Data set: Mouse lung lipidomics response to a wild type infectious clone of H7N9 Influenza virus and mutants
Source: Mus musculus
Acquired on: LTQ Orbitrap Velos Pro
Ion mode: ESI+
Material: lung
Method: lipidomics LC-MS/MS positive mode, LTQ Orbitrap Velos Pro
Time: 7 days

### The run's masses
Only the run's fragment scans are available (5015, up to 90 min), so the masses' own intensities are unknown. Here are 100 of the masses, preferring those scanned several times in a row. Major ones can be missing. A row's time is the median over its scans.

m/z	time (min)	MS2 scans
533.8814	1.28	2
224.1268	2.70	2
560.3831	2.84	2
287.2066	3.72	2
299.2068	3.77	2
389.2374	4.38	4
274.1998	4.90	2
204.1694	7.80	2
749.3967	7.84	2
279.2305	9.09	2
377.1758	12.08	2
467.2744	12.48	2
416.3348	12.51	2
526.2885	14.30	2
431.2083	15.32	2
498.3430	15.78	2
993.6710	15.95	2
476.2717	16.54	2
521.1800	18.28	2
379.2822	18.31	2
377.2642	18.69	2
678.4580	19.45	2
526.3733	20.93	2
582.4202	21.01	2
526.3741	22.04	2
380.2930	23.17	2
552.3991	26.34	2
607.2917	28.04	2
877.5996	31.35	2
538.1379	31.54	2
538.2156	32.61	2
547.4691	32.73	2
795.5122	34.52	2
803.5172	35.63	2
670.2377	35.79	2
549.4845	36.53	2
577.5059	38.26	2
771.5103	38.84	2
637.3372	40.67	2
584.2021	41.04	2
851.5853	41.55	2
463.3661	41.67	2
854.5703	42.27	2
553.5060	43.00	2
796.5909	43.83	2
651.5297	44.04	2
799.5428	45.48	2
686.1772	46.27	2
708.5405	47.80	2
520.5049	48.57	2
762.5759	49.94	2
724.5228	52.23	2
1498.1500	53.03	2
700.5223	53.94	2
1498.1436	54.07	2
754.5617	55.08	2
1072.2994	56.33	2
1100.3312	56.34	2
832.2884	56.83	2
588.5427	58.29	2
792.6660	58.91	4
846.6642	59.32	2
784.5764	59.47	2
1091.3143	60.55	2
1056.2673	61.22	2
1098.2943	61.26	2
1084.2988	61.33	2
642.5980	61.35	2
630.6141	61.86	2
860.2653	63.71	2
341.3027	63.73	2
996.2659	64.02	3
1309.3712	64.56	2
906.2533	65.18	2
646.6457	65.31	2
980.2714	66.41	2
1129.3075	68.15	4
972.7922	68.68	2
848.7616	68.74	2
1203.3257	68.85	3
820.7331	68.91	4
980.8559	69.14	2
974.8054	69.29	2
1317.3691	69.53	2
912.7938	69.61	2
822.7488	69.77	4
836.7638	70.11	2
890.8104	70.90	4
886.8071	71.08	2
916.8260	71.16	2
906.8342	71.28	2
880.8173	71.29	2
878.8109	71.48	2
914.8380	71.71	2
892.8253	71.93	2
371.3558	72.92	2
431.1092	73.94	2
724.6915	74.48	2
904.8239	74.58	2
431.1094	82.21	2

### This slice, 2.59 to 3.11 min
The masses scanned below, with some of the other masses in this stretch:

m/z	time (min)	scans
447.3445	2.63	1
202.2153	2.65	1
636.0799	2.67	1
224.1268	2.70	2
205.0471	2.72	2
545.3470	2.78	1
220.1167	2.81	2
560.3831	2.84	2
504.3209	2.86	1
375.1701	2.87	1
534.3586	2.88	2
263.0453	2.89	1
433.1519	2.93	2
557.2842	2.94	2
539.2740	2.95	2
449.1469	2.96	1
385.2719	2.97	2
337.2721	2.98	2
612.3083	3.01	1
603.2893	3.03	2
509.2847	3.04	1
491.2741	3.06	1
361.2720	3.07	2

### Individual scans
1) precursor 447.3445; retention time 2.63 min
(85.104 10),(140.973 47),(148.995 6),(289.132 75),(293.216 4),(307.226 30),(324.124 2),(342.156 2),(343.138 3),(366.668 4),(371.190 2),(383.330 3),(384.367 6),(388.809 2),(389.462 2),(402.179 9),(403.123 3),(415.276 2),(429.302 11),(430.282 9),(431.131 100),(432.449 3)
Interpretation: Tentative composition C28H47O4+. Some main peaks are unassigned, so the spectrum may be mixed.

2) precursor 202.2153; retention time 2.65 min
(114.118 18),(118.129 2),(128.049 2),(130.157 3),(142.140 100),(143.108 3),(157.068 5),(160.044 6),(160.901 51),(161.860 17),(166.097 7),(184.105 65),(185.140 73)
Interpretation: Tentative composition C12H28NO+. Some main peaks are unassigned, so the spectrum may be mixed.

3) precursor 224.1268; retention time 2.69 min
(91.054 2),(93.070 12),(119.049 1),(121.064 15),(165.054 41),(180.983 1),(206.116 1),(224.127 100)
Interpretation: Ion formula C12H18NO3+; adduct and structure open.
Peak assignments: 224.127 precursor; 165.054 C9H9O3+ (C3H9N lost); 121.064 C8H9O+; 93.070 C7H9+

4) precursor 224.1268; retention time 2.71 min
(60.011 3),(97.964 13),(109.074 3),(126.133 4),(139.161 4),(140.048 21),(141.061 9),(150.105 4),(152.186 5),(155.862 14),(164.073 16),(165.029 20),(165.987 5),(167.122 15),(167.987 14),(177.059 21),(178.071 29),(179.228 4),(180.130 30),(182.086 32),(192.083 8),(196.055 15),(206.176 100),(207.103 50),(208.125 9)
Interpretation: Tentative composition C12H18NO3+. Some main peaks are unassigned, so the spectrum may be mixed.

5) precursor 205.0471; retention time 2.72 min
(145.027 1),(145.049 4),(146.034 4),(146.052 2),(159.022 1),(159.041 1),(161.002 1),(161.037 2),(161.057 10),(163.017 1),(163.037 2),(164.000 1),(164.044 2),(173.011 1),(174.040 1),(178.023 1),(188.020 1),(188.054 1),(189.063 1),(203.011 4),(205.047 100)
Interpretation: Losses from the precursor: C2H2O to 163.037, CO2 to 161.057.

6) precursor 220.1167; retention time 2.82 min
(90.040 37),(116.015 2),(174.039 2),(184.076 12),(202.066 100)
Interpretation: Tentative composition C9H18NO5+. Some main peaks are unassigned, so the spectrum may be mixed.

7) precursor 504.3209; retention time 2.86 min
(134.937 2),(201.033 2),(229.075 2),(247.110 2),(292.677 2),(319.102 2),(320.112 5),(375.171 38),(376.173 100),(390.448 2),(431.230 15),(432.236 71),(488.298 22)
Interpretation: Tentative composition C29H47NO4P+. This ion alone may not settle the call. Some main peaks are unassigned, so the spectrum may be mixed.

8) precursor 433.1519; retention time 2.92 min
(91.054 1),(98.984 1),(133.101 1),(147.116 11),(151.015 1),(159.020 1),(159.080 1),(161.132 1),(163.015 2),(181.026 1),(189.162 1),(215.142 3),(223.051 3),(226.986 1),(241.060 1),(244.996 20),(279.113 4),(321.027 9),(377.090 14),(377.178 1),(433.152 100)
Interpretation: Ranked ion formulas (unconfirmed): C19H31O7P2+, score 0.09. Losses from the precursor: C4H8 to 377.090. Fragments with one fitting formula: 161.132 C12H17+, 147.116 C11H15+.

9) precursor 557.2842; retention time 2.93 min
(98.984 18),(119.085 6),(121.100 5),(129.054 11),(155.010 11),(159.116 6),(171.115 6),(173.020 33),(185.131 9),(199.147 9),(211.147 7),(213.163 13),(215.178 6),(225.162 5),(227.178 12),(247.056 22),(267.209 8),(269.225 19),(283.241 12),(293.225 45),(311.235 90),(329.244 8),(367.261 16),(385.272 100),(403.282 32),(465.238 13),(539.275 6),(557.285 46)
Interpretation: Likely the lipid LPG 22:6 (C28H45O9P, [M+H]+).
Peak assignments: 557.285 precursor; 539.275 C28H44O8P+ (H2O lost); 465.238 C25H38O6P+ (C3H8O3 lost); 403.282 C25H39O4+; 385.272 C25H37O3+; 367.261 C25H35O2+; 329.244 C22H33O2+; 311.235 C22H31O+; 293.225 C22H29+; 283.241 C21H31+; 269.225 C20H29+; 267.209 C20H27+; 247.056 C6H16O8P+; 227.178 C17H23+; 225.162 C17H21+; 215.178 C16H23+; 213.163 C16H21+; 211.147 C16H19+; 199.147 C15H19+; 185.131 C14H17+; 173.020 C3H10O6P+; 171.115 C13H15+; 159.116 C12H15+; 155.010 C3H8O5P+; 129.054 C6H9O3+; 121.100 C9H13+; 119.085 C9H11+; 98.984 H4O4P+

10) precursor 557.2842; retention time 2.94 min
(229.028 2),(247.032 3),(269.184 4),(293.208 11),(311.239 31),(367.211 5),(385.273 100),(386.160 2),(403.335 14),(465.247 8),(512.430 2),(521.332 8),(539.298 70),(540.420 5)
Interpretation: Tentative composition C28H46O9P+.

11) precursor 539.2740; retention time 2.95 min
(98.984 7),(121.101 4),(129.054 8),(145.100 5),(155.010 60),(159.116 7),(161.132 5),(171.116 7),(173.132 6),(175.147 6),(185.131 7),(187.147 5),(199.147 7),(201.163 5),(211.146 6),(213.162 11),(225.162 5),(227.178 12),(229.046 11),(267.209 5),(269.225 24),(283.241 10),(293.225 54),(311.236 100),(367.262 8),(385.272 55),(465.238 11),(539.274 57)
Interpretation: Elutes with scan 9, and together they fit one molecule, C28H45O9P, as [M+H]+ there and [M+H-H2O]+ here. That would make the ion C28H44O8P+.
Peak assignments: 539.274 precursor; 465.238 C25H38O6P+ (C3H6O2 lost); 385.272 C25H37O3+; 367.262 C25H35O2+; 311.236 C22H31O+; 293.225 C22H29+; 283.241 C21H31+; 269.225 C20H29+; 267.209 C20H27+; 229.046 C6H14O7P+; 227.178 C17H23+; 225.162 C17H21+; 213.162 C16H21+; 211.146 C16H19+; 201.163 C15H21+; 199.147 C15H19+; 187.147 C14H19+; 185.131 C14H17+; 175.147 C13H19+; 173.132 C13H17+; 171.116 C13H15+; 161.132 C12H17+; 159.116 C12H15+; 155.010 C3H8O5P+; 145.100 C11H13+; 129.054 C6H9O3+; 121.101 C9H13+; 98.984 H4O4P+

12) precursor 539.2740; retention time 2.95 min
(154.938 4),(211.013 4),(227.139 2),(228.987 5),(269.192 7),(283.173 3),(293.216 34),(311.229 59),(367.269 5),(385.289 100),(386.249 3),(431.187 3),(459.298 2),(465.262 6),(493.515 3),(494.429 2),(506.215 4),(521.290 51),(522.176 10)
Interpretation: Appears at about the same time as scan 9, and the two masses fit one molecule, C28H45O9P, as [M+H]+ there and [M+H-H2O]+ here. That would make the ion C28H44O8P+.

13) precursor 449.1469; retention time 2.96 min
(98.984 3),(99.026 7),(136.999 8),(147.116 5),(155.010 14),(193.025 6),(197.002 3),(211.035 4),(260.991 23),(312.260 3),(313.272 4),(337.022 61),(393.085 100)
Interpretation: Tentative composition C19H31O8P2+.
Ranked candidates for C19H30O8P2 [M+H]+: CC(C)(C)c1ccc(OP2(=O)OCC3(COP(=O)(O)OC3)CO2)c(C(C)(C)C)c1 51%; other 49%
Peak assignments: 393.085 C15H23O8P2+ (C4H8 lost); 337.022 C11H15O8P2+; 260.991 C5H11O8P2+; 193.025 C6H10O5P+; 155.010 C3H8O5P+; 147.116 C11H15+; 136.999 C3H6O4P+

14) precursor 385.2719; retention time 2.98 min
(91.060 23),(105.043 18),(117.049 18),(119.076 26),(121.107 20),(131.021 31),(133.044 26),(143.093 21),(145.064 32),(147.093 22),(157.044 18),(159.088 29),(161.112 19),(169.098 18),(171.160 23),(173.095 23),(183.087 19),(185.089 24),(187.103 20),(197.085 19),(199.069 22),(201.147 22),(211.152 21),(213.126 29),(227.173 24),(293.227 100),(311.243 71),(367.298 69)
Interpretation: Ion formula C25H37O3+; adduct and structure open. This scan alone may not settle the call. Some main peaks are unassigned, so the spectrum may be mixed.

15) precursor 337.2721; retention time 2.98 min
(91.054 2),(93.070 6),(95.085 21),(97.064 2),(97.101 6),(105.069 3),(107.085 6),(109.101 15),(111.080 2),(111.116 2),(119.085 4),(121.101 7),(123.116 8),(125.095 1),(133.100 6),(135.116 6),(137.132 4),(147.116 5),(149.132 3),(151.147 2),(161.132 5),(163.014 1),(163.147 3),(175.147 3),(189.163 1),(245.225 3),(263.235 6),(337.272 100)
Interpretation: Likely the lipid MG 18:2 (C21H38O4, [M+H-H2O]+).
Peak assignments: 337.272 precursor; 263.235 C18H31O+ (C3H6O2 lost); 245.225 C18H29+ (C3H8O3 lost); 189.163 C14H21+; 175.147 C13H19+; 163.147 C12H19+; 161.132 C12H17+; 151.147 C11H19+; 149.132 C11H17+; 147.116 C11H15+; 137.132 C10H17+; 135.116 C10H15+; 133.100 C10H13+; 125.095 C8H13O+; 123.116 C9H15+; 121.101 C9H13+; 119.085 C9H11+; 111.116 C8H15+; 111.080 C7H11O+; 109.101 C8H13+; 107.085 C8H11+; 105.069 C8H9+; 97.101 C7H13+; 97.064 C6H9O+; 95.085 C7H11+; 93.070 C7H9+; 91.054 C7H7+

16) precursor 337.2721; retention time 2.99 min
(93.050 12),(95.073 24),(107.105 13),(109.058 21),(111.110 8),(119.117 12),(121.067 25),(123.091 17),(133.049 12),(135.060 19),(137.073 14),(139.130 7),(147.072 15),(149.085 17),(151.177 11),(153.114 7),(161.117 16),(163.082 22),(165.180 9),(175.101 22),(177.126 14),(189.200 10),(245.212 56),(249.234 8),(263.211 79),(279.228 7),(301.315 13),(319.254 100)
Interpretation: Ion formula C21H37O3+; adduct and structure open. This scan alone may not settle the call. Some main peaks are unassigned, so the spectrum may be mixed.

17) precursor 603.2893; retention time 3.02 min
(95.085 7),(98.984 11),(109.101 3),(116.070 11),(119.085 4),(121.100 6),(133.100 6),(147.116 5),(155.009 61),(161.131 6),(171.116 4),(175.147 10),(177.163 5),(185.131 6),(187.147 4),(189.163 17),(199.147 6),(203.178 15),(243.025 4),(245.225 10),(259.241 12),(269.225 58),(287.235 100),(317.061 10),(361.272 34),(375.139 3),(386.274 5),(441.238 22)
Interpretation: Tentative composition C29H48O11P+.
Peak assignments: 441.238 C23H38O6P+; 361.272 C23H37O3+; 317.061 C9H18O10P+; 287.235 C20H31O+; 269.225 C20H29+; 259.241 C19H31+; 245.225 C18H29+; 203.178 C15H23+; 199.147 C15H19+; 189.163 C14H21+; 185.131 C14H17+; 177.163 C13H21+; 175.147 C13H19+; 161.131 C12H17+; 155.009 C3H8O5P+; 147.116 C11H15+; 133.100 C10H13+; 121.100 C9H13+; 98.984 H4O4P+; 95.085 C7H11+

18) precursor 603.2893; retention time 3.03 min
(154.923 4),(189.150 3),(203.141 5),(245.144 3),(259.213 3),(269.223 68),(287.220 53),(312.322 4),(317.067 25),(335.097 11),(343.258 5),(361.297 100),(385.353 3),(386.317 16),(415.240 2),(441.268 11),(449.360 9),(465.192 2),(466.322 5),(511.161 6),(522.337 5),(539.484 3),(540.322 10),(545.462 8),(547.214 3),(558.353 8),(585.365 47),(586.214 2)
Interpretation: Tentative composition C29H48O11P+. This scan alone may not settle the call.

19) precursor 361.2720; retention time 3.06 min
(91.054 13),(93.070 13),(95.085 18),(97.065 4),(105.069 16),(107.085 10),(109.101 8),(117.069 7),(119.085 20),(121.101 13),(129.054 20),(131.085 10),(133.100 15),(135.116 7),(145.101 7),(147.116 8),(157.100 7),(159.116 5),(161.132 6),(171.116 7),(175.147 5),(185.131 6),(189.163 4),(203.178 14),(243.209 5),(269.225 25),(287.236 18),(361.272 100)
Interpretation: Ion formula C23H37O3+; adduct and structure open.
Peak assignments: 361.272 precursor; 287.236 C20H31O+ (C3H6O2 lost); 269.225 C20H29+ (C3H8O3 lost); 243.209 C18H27+; 203.178 C15H23+; 189.163 C14H21+; 185.131 C14H17+; 175.147 C13H19+; 171.116 C13H15+; 161.132 C12H17+; 159.116 C12H15+; 157.100 C12H13+; 147.116 C11H15+; 145.101 C11H13+; 135.116 C10H15+; 133.100 C10H13+; 131.085 C10H11+; 129.054 C6H9O3+; 121.101 C9H13+; 119.085 C9H11+; 117.069 C9H9+; 109.101 C8H13+; 107.085 C8H11+; 105.069 C8H9+; 97.065 C6H9O+; 95.085 C7H11+; 93.070 C7H9+; 91.054 C7H7+

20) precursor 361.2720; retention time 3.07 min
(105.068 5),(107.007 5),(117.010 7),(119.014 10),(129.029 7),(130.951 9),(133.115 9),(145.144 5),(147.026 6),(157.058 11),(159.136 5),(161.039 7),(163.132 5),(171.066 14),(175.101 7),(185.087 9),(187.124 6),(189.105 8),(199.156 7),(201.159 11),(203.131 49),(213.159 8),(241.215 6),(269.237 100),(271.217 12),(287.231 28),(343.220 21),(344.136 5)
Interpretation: Ion formula C23H37O3+; adduct and structure open. This scan alone may not settle the call. Some main peaks are unassigned, so the spectrum may be mixed.

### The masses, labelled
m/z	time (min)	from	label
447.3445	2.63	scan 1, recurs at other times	tentatively C28H47O4+ (the spectrum may be mixed) (perhaps background, or a peak's tail)
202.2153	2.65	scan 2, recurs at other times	tentatively C12H28NO+ (the spectrum may be mixed) (perhaps background, or a peak's tail)
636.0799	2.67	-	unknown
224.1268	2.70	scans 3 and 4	C12H18NO3+
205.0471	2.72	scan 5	unknown
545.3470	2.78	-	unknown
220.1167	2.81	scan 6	tentatively C9H18NO5+ (the spectrum may be mixed)
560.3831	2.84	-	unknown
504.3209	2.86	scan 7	tentatively C29H47NO4P+ (the spectrum may be mixed)
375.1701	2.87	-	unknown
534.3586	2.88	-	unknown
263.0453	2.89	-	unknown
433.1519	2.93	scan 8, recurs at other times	unknown (perhaps background, or a peak's tail)
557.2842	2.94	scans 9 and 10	likely LPG 22:6, C28H45O9P [M+H]+
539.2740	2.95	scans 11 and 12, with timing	probably [M+H-H2O]+ of the molecule that gives 557.2842 (likely LPG 22:6)
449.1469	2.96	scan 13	tentatively C19H31O8P2+
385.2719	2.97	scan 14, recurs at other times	probably C25H37O3+ (the spectrum may be mixed) (perhaps background, or a peak's tail)
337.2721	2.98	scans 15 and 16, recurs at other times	likely MG 18:2, C21H38O4 [M+H-H2O]+ (perhaps background, or a peak's tail)
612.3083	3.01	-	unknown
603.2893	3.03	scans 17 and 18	tentatively C29H48O11P+
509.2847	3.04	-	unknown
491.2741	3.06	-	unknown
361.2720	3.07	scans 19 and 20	C23H37O3+

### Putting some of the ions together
- At 2.94 min, 2 masses probably come from one molecule, likely LPG 22:6 (C28H45O9P): 557.2842 [M+H]+ and 539.2740 [M+H-H2O]+.